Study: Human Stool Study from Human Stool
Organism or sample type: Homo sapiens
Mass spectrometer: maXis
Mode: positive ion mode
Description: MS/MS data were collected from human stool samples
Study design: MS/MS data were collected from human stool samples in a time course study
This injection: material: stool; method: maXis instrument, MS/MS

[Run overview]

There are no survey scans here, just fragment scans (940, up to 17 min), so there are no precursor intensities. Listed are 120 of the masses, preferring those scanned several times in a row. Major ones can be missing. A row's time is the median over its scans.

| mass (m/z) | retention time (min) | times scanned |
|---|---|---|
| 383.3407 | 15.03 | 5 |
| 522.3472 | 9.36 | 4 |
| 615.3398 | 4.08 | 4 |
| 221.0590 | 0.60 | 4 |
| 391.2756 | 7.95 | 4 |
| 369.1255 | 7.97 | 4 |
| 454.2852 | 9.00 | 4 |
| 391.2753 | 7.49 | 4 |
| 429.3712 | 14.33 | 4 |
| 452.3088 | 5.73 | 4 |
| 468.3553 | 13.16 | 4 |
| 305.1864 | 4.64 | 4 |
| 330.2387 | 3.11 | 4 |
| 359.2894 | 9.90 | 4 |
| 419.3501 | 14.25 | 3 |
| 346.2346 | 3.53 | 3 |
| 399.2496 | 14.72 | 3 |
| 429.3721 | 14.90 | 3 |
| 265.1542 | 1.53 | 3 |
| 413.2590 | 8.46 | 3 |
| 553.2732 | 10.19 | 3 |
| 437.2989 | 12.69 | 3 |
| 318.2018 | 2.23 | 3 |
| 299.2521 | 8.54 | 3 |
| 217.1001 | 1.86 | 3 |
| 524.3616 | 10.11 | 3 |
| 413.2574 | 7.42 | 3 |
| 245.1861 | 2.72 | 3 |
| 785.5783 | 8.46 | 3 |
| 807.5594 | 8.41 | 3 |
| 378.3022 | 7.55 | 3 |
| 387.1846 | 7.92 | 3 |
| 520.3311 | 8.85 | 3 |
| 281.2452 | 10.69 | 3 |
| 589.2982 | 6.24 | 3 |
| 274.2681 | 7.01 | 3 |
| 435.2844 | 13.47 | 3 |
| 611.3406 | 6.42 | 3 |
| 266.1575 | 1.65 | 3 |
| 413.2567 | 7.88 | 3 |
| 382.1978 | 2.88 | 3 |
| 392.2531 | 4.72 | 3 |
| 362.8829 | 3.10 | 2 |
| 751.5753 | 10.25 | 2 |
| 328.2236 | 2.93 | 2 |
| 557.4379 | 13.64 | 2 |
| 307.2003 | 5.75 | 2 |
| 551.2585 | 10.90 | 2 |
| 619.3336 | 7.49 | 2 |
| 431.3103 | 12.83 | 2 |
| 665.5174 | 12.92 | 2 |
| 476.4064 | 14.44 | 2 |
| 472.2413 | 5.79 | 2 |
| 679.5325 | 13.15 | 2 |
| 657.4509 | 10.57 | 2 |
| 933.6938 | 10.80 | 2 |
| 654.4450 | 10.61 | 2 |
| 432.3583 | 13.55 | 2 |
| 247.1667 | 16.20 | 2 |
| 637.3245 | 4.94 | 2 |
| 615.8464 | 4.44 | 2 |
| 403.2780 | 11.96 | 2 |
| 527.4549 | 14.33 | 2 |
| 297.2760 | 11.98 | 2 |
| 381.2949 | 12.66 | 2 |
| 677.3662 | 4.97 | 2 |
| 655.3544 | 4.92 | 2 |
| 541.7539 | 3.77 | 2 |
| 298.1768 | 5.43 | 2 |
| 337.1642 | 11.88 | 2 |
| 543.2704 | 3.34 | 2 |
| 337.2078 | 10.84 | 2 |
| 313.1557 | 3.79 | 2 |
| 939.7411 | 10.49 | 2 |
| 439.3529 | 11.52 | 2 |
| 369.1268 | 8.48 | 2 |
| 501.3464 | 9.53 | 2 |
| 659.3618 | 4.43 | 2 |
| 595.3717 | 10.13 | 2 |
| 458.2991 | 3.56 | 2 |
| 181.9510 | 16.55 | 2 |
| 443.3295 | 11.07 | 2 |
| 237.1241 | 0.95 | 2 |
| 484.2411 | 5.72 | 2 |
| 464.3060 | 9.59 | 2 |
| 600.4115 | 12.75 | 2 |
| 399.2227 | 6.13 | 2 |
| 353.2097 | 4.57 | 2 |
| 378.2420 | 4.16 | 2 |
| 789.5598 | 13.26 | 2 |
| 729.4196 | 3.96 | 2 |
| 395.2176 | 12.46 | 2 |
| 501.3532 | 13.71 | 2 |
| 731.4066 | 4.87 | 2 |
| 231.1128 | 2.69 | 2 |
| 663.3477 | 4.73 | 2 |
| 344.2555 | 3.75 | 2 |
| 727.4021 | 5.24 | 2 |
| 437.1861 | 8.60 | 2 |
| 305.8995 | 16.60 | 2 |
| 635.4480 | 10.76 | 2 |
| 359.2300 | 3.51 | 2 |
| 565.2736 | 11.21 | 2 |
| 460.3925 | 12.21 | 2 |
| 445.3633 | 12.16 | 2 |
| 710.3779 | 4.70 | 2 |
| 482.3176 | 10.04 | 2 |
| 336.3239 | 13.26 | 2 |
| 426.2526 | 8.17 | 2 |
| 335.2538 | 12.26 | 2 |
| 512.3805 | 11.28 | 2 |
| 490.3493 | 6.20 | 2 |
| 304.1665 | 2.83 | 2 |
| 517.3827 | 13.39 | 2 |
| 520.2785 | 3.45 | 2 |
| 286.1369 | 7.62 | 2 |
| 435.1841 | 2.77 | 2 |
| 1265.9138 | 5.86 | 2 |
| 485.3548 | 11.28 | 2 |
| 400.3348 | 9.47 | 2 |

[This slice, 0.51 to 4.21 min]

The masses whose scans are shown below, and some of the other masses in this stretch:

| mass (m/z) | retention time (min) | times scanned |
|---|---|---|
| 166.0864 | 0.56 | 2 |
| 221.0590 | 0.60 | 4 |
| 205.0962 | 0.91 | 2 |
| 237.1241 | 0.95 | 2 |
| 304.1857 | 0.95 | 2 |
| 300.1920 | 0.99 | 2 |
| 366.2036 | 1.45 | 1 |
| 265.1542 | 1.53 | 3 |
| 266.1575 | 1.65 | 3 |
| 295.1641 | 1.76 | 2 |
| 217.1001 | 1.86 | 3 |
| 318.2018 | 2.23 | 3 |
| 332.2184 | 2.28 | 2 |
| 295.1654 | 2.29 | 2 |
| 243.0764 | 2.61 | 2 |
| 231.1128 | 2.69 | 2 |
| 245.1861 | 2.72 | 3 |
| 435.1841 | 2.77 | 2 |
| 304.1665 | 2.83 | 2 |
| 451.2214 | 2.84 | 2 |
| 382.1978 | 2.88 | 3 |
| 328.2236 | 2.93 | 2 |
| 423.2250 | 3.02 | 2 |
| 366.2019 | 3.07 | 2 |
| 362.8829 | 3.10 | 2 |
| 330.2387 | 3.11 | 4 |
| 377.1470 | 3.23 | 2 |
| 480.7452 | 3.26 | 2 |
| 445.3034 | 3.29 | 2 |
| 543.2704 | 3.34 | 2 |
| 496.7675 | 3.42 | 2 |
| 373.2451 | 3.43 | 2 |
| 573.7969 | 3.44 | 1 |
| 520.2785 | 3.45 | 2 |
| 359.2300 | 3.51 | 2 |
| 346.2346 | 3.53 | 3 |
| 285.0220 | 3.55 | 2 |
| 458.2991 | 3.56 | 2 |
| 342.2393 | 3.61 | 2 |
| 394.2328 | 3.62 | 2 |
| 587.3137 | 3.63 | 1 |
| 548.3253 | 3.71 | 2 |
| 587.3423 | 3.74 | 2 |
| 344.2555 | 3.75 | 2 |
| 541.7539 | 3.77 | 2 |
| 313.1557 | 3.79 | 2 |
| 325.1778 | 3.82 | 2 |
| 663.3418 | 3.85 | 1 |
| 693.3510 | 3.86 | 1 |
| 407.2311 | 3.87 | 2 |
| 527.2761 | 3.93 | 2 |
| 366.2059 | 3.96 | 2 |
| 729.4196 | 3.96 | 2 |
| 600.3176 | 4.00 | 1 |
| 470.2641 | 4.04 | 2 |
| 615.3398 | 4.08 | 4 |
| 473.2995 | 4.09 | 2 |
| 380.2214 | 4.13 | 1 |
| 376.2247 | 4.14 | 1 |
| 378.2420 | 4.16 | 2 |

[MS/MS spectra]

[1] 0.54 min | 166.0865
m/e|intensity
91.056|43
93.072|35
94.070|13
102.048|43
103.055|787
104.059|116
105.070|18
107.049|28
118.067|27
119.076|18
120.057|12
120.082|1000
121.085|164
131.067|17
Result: [M+H]+, C9H11NO2, NC(Cc1ccccc1)C(=O)O, Phenylalanine [level 2].
Peak assignments: 91.056: C7H7+ benzyl/tropylium; 103.055: C8H7+ (CH5NO2 lost); 107.049: C7H7O+ (C2H5NO lost); 120.082: C8H10N+ phenylalanine immonium

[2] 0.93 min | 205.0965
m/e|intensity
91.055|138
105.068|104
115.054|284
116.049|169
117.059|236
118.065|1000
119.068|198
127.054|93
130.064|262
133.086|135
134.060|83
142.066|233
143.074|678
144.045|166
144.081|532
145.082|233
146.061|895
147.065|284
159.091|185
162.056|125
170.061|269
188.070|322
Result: [M+H]+ of C11H12N2O2. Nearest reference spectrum Tryptophan, NC(Cc1c[nH]c2ccccc12)C(=O)O; the fit is partial, so an isomer is as likely.
Peak assignments: 91.055: C7H7+; 115.054: C9H7+ (C2H6N2O2 lost); 118.065: C8H8N+ (C3H5NO2 lost); 127.054: C10H7+ (CH6N2O2 lost); 130.064: C9H8N+ (C2H5NO2 lost); 142.066: C10H8N+ (CH5NO2 lost); 144.081: C10H10N+ (CH3NO2 lost); 146.061: C9H8NO+ (C2H5NO lost); 159.091: C10H11N2+ (CH2O2 lost); 170.061: C11H8NO+ (H2O + NH3 lost); 188.070: C11H10NO2+ (NH3 lost)

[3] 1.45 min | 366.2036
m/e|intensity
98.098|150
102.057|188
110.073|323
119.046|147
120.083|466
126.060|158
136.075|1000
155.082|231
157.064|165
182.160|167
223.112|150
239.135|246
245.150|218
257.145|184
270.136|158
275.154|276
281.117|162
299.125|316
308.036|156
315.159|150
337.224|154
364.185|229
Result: Small ions: 102.057 C4H8NO2+, 98.098 C6H12N+.

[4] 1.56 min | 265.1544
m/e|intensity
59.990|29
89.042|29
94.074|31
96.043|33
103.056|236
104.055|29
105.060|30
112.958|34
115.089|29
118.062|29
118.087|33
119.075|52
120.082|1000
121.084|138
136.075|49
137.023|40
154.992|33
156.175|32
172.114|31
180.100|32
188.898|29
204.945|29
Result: Ion C14H21N2O3+, likely [M+H]+ of C14H20N2O3; structure open. Estimated probability 0.98. Class: Carboxylic acids and derivatives.
Peak assignments: 103.056: C8H7+; 120.082: C8H10N+; 136.075: C8H10NO+; 137.023: C7H5O3+

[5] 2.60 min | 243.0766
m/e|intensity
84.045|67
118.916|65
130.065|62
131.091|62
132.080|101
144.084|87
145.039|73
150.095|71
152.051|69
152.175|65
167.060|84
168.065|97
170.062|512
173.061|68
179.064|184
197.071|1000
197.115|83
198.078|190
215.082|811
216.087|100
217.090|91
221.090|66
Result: Ion C13H11N2O3+, likely [M+H]+ of C13H10N2O3; structure open. Estimated probability 0.81.
Peak assignments: 84.045: C4H6NO+; 130.065: C9H8N+; 145.039: C8H5N2O+ (C5H6O2 lost); 152.051: C11H6N+ (C2H5NO3 lost); 167.060: C11H7N2+ (C2H4O3 lost); 170.062: C11H8NO+ (C2H3NO2 lost); 173.061: C11H9O2+ (C2H2N2O lost); 197.071: C12H9N2O+ (CH2O2 lost); 215.082: C12H11N2O2+ (CO lost)

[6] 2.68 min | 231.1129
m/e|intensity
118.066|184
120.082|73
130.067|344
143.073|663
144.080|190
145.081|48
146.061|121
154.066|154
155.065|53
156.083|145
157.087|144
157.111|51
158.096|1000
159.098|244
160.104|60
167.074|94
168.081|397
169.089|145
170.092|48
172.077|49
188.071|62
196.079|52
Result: Level 3: C13H14N2O2 | [M+H]+ | Tetrahydroharman-3-carboxylic acid or isomer | CC1NC(C(=O)O)Cc2c1[nH]c1ccccc21.
Peak assignments: 118.066: C8H8N+; 130.067: C9H8N+; 144.080: C10H10N+ (C3H5NO2 lost); 146.061: C9H8NO+ (C4H7NO lost); 154.066: C11H8N+ (C2H7NO2 lost); 158.096: C11H12N+ (C2H3NO2 lost); 168.081: C12H10N+ (CH5NO2 lost); 188.071: C11H10NO2+ (C2H5N lost)

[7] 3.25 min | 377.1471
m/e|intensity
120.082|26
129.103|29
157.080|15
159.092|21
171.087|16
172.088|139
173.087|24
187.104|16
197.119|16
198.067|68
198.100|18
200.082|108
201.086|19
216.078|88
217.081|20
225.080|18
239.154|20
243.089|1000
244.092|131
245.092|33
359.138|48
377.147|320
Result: [M+H]+ of C17H20N4O6: Riboflavin, Cc1cc2nc3c(=O)[nH]c(=O)nc-3n(CC(O)C(O)C(O)CO)c2cc1C. Estimated probability 0.92. Class: Pteridines and derivatives.
Peak assignments: 172.088: C10H10N3+; 198.067: C11H8N3O+; 200.082: C11H10N3O+; 216.078: C11H10N3O2+; 359.138: C17H19N4O5+ (H2O lost); 377.147: C17H21N4O6+ (precursor)
Ranked candidates for C17H20N4O6 [M+H]+: 92% Riboflavin, Cc1cc2nc3c(=O)[nH]c(=O)nc-3n(CC(O)C(O)C(O)CO)c2cc1C; 8% not listed

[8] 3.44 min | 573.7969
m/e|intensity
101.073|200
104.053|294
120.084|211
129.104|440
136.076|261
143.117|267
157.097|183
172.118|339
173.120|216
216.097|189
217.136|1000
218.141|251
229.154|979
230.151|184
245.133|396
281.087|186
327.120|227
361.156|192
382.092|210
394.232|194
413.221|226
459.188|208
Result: Small ions: 129.104 C6H13N2O+, 101.073 C4H9N2O+.

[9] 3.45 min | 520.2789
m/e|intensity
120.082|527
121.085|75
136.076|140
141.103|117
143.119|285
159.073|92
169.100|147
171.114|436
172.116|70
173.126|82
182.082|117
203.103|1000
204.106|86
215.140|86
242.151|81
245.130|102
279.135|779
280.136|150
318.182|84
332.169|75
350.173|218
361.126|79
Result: Ion C25H38N5O7+, likely [M+H]+ of C25H37N5O7; structure open. Estimated probability 0.92. Class: Polypeptides.
Peak assignments: 120.082: C8H10N+; 136.076: C8H10NO+; 141.103: C7H13N2O+; 143.119: C7H15N2O+; 169.100: C13H13+; 171.114: C8H15N2O2+; 182.082: C9H12NO3+; 203.103: C8H15N2O4+; 215.140: C10H19N2O3+; 361.126: C19H21O7+

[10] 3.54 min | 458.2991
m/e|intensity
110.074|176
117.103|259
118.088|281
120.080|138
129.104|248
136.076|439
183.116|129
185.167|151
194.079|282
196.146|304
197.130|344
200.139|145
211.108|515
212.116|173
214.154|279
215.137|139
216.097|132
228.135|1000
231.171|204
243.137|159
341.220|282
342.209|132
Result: Tentative composition C21H40N5O6+. This spectrum alone may not be enough to confirm it. Estimated probability 0.57.
Peak assignments: 117.103: C5H13N2O+; 120.080: C8H10N+; 129.104: C6H13N2O+; 136.076: C8H10NO+; 183.116: C14H15+; 185.167: C10H21N2O+; 197.130: C10H17N2O2+; 200.139: C9H18N3O2+; 211.108: C10H15N2O3+; 214.154: C10H20N3O2+; 216.097: C8H14N3O4+; 228.135: C10H18N3O3+; 231.171: C11H23N2O3+; 243.137: C16H19O2+; 341.220: C16H29N4O4+

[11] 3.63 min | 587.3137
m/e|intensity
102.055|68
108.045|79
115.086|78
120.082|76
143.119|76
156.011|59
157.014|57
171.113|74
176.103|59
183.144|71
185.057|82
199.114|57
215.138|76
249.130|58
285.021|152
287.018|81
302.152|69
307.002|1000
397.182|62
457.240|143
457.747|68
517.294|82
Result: Small ions: 115.086 C5H11N2O+, 102.055 C4H8NO2+.

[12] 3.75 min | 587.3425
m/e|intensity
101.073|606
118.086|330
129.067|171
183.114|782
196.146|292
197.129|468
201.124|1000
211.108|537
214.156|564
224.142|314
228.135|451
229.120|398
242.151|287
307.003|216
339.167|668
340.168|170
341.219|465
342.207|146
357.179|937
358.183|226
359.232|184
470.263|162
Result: Ion C26H47N6O9+, likely [M+H]+ of C26H46N6O9; structure open. Estimated probability 0.98.
Peak assignments: 118.086: C5H12NO2+; 129.067: C5H9N2O2+; 183.114: C9H15N2O2+; 196.146: C10H18N3O+; 197.129: C10H17N2O2+; 201.124: C9H17N2O3+; 211.108: C10H15N2O3+; 214.156: C10H20N3O2+; 224.142: C16H18N+; 228.135: C10H18N3O3+; 242.151: C11H20N3O3+; 357.179: C15H25N4O6+; 470.263: C21H36N5O7+

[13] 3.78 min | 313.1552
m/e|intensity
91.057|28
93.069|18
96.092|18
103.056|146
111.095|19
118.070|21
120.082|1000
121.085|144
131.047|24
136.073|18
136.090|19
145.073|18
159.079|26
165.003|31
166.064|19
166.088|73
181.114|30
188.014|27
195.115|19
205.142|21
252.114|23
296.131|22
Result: Likely Phe-Phe, NC(Cc1ccccc1)C(=O)NC(Cc1ccccc1)C(=O)O or a close isomer (C18H20N2O3, [M+H]+). Estimated probability 0.85. Class: Carboxylic acids and derivatives.
Peak assignments: 103.056: C8H7+; 120.082: C8H10N+; 166.088: C9H12NO2+

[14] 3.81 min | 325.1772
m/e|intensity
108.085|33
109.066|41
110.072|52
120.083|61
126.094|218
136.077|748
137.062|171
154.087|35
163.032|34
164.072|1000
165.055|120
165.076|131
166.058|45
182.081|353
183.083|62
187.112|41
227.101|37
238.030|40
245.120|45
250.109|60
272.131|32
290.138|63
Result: Tentative composition C16H25N2O5+. This spectrum alone may not be enough to confirm it. Estimated probability 0.60.
Peak assignments: 109.066: C7H9O+; 136.077: C8H10NO+; 164.072: C9H10NO2+; 165.055: C9H9O3+; 182.081: C9H12NO3+; 187.112: C13H15O+; 245.120: C15H17O3+; 250.109: C13H16NO4+ (C3H9NO lost); 290.138: C16H20NO4+ (H2O + NH3 lost)

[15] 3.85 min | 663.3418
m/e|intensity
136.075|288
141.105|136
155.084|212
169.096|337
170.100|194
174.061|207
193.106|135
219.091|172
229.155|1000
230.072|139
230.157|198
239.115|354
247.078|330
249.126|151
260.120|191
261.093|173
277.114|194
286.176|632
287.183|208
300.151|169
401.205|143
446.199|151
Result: Tentative composition C31H47N6O10+. This scan alone may not settle the call. Estimated probability 0.58.
Peak assignments: 136.075: C8H10NO+; 155.084: C12H11+; 219.091: C15H11N2+; 229.155: C11H21N2O3+; 277.114: C9H17N4O6+; 286.176: C13H24N3O4+
Ranked candidates for C31H46N6O10 [M+H]+: 10% CC(NC(=O)C1CCCN1C(=O)C(NC(=O)C(Cc1ccccc1)NC(=O)C(N)CCC(=O)O)C(C)O)C(=O)NC(C(=O)O)C(C)C (in silico); 90% not listed

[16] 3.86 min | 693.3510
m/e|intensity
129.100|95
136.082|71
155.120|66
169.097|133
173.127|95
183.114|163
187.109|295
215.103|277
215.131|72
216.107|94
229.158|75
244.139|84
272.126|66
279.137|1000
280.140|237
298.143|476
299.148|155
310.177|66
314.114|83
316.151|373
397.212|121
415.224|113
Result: Ion C32H49N6O11+, likely [M+H]+ of C32H48N6O11; structure open. This scan alone may not settle the call. Estimated probability 0.72.
Peak assignments: 169.097: C8H13N2O2+; 173.127: C8H17N2O2+; 183.114: C9H15N2O2+; 187.109: C8H15N2O3+; 229.158: C16H21O+; 244.139: C9H18N5O3+; 314.114: C16H16N3O4+
Ranked candidates for C32H48N6O11 [M+H]+: 14% CC(C)C(NC(=O)C(N)CC(=O)O)C(=O)NC(C(=O)NC(C(=O)N1CCCC1C(=O)NC(Cc1ccc(O)cc1)C(=O)O)C(C)C)C(C)O (in silico); 86% not listed

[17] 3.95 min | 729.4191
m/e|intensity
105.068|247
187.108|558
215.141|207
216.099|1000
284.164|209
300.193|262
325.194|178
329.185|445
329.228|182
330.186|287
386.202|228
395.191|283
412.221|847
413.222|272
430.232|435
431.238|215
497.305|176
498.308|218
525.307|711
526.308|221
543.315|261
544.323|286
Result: Tentative composition C32H57N8O11+. Estimated probability 0.69.
Peak assignments: 105.068: C3H9N2O2+; 187.108: C8H15N2O3+

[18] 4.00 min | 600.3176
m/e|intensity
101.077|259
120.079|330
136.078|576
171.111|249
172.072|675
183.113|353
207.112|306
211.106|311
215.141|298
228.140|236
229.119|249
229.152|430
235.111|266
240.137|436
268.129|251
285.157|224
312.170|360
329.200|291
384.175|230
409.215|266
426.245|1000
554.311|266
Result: Precursor loses CH2O2 to 554.311.

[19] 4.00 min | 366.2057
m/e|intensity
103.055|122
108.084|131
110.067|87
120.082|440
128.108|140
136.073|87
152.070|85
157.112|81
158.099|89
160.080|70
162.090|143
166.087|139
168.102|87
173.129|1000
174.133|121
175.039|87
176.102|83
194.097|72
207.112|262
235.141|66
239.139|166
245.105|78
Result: Small ions: 103.055 C8H7+.

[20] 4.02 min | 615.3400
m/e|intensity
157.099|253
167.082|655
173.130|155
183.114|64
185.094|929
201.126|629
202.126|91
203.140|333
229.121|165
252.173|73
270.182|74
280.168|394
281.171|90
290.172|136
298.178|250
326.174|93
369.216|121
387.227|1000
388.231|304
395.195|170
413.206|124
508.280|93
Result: Ion C27H47N6O10+, likely [M+H]+ of C27H46N6O10; structure open. Estimated probability 0.98. Class: Polypeptides.
Peak assignments: 167.082: C8H11N2O2+; 173.130: C8H17N2O2+; 183.114: C9H15N2O2+; 185.094: C8H13N2O3+; 203.140: C9H19N2O3+; 413.206: C18H29N4O7+; 508.280: C24H38N5O7+

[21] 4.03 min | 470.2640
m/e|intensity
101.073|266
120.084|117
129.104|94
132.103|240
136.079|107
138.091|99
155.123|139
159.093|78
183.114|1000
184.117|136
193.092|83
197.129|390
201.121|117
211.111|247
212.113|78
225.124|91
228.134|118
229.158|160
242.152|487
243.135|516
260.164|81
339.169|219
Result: Ion C21H36N5O7+, likely [M+H]+ of C21H35N5O7; structure open. Estimated probability 0.84.
Peak assignments: 101.073: C4H9N2O+; 132.103: C6H14NO2+; 138.091: C8H12NO+; 159.093: C10H11N2+; 183.114: C9H15N2O2+; 193.092: C5H13N4O4+; 197.129: C10H17N2O2+; 211.111: C15H15O+; 225.124: C11H17N2O3+; 228.134: C10H18N3O3+; 229.158: C16H21O+; 243.135: C11H19N2O4+; 260.164: C16H22NO2+
Ranked candidates for C21H35N5O7 [M+H]+: 8% CC(C)CC(NC(=O)C(CCC(N)=O)NC(=O)C(NC(=O)C1CCC(=O)N1)C(C)C)C(=O)O (in silico); 7% CCC(C)C(NC(=O)C(CCC(N)=O)NC(=O)C(NC(=O)C1CCC(=O)N1)C(C)C)C(=O)O (in silico); 85% not listed

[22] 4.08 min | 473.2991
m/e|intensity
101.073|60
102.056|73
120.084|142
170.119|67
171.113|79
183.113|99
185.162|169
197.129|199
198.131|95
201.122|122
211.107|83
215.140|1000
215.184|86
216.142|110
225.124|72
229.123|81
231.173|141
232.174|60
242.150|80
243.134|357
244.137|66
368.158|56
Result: Small ions: 102.056 C4H8NO2+, 101.073 C4H9N2O+.

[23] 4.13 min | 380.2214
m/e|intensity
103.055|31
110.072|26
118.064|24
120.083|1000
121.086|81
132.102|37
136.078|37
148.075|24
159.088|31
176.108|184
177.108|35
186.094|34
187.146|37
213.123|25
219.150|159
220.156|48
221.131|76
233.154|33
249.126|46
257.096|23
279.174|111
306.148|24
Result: Tentative composition C21H34NO3S+. This scan alone may not settle the call. Estimated probability 0.72.
Peak assignments: 176.108: C11H14NO+; 279.174: C20H23O+

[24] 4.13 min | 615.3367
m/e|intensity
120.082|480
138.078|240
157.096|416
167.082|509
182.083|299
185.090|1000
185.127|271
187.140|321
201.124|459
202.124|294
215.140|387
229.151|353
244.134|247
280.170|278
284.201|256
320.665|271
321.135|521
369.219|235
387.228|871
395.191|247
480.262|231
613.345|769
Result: Tentative composition C27H47N6O10+. This scan alone may not settle the call. Estimated probability 0.71.
Peak assignments: 120.082: C8H10N+; 157.096: C7H13N2O2+; 167.082: C8H11N2O2+; 182.083: C9H12NO3+; 185.127: C9H17N2O2+; 201.124: C9H17N2O3+; 202.124: C13H16NO+; 215.140: C10H19N2O3+; 244.134: C15H18NO2+; 280.170: C19H22NO+; 284.201: C19H26NO+

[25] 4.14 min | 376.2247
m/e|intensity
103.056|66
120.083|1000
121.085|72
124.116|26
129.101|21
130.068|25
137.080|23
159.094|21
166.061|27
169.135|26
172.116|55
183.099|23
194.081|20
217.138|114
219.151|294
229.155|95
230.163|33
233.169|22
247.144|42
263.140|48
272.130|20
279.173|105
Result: Tentative composition C20H30N3O4+. This spectrum alone may not be enough to confirm it. Estimated probability 0.51.
Peak assignments: 103.056: C8H7+; 120.083: C8H10N+; 219.151: C13H19N2O+; 229.155: C11H21N2O3+; 247.144: C14H19N2O2+

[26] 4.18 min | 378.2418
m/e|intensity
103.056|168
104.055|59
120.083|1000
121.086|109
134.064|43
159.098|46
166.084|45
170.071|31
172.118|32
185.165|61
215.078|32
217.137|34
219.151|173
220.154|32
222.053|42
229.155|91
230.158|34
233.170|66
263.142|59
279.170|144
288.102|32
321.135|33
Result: Tentative composition C20H32N3O4+. Some main peaks are unassigned, so the spectrum may be mixed.

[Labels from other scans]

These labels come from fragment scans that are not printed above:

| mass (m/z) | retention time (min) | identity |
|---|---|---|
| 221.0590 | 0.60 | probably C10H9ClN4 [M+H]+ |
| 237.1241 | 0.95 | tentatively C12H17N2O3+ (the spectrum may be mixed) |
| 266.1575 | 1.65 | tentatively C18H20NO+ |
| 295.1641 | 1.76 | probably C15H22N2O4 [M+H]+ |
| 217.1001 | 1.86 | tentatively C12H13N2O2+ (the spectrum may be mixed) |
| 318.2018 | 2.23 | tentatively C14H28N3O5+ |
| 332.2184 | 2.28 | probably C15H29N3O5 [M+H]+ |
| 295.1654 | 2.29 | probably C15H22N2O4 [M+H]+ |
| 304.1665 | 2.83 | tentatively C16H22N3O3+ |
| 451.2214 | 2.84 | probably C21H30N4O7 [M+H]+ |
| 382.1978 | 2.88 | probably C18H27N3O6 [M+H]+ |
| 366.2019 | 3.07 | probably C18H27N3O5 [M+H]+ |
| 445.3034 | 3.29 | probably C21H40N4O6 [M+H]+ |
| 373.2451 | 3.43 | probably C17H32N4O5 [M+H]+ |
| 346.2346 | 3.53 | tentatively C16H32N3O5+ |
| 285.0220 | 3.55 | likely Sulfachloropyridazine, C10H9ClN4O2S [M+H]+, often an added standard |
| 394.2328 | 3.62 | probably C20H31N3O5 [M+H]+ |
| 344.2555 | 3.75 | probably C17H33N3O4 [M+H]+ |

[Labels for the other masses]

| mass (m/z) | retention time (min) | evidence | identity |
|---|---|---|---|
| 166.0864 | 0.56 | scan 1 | putatively Phenylalanine, C9H11NO2 [M+H]+ |
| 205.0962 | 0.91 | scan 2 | tentatively Tryptophan or an isomer, C11H12N2O2 [M+H]+ |
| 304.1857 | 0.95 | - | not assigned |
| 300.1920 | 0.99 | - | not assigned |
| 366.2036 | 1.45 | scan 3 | not assigned |
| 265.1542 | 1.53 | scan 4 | probably C14H20N2O3 [M+H]+ |
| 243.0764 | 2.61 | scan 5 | probably C13H10N2O3 [M+H]+ |
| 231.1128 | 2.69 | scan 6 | tentatively Tetrahydroharman-3-carboxylic acid or an isomer, C13H14N2O2 [M+H]+ |
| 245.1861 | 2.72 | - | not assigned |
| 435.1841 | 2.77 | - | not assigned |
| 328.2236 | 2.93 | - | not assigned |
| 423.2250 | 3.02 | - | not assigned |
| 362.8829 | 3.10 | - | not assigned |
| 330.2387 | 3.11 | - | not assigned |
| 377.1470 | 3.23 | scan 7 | Riboflavin, C17H20N4O6 [M+H]+ |
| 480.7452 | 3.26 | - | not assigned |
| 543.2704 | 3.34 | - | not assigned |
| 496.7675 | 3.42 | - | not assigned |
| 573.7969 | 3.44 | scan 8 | not assigned |
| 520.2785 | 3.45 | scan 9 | probably C25H37N5O7 [M+H]+ |
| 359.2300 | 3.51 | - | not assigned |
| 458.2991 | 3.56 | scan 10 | tentatively C21H40N5O6+ |
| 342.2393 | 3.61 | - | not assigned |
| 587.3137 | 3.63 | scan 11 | not assigned |
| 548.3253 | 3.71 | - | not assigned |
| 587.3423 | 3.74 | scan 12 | probably C26H46N6O9 [M+H]+ |
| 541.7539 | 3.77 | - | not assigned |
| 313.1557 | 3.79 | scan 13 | likely Phe-Phe or an isomer, C18H20N2O3 [M+H]+ |
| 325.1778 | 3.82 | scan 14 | tentatively C16H25N2O5+ |
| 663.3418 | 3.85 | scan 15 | tentatively C31H47N6O10+ |
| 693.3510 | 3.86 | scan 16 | probably C32H48N6O11 [M+H]+ |
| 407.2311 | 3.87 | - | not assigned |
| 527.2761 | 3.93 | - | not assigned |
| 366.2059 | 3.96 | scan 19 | not assigned |
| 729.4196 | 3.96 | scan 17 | tentatively C32H57N8O11+ |
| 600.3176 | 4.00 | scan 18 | not assigned |
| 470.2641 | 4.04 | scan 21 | probably C21H35N5O7 [M+H]+ |
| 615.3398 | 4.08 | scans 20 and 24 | probably C27H46N6O10 [M+H]+ |
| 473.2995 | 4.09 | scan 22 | not assigned |
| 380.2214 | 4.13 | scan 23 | tentatively C21H34NO3S+ |
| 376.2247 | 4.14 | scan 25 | tentatively C20H30N3O4+ |
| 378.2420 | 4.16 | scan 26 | tentatively C20H32N3O4+ (the spectrum may be mixed) |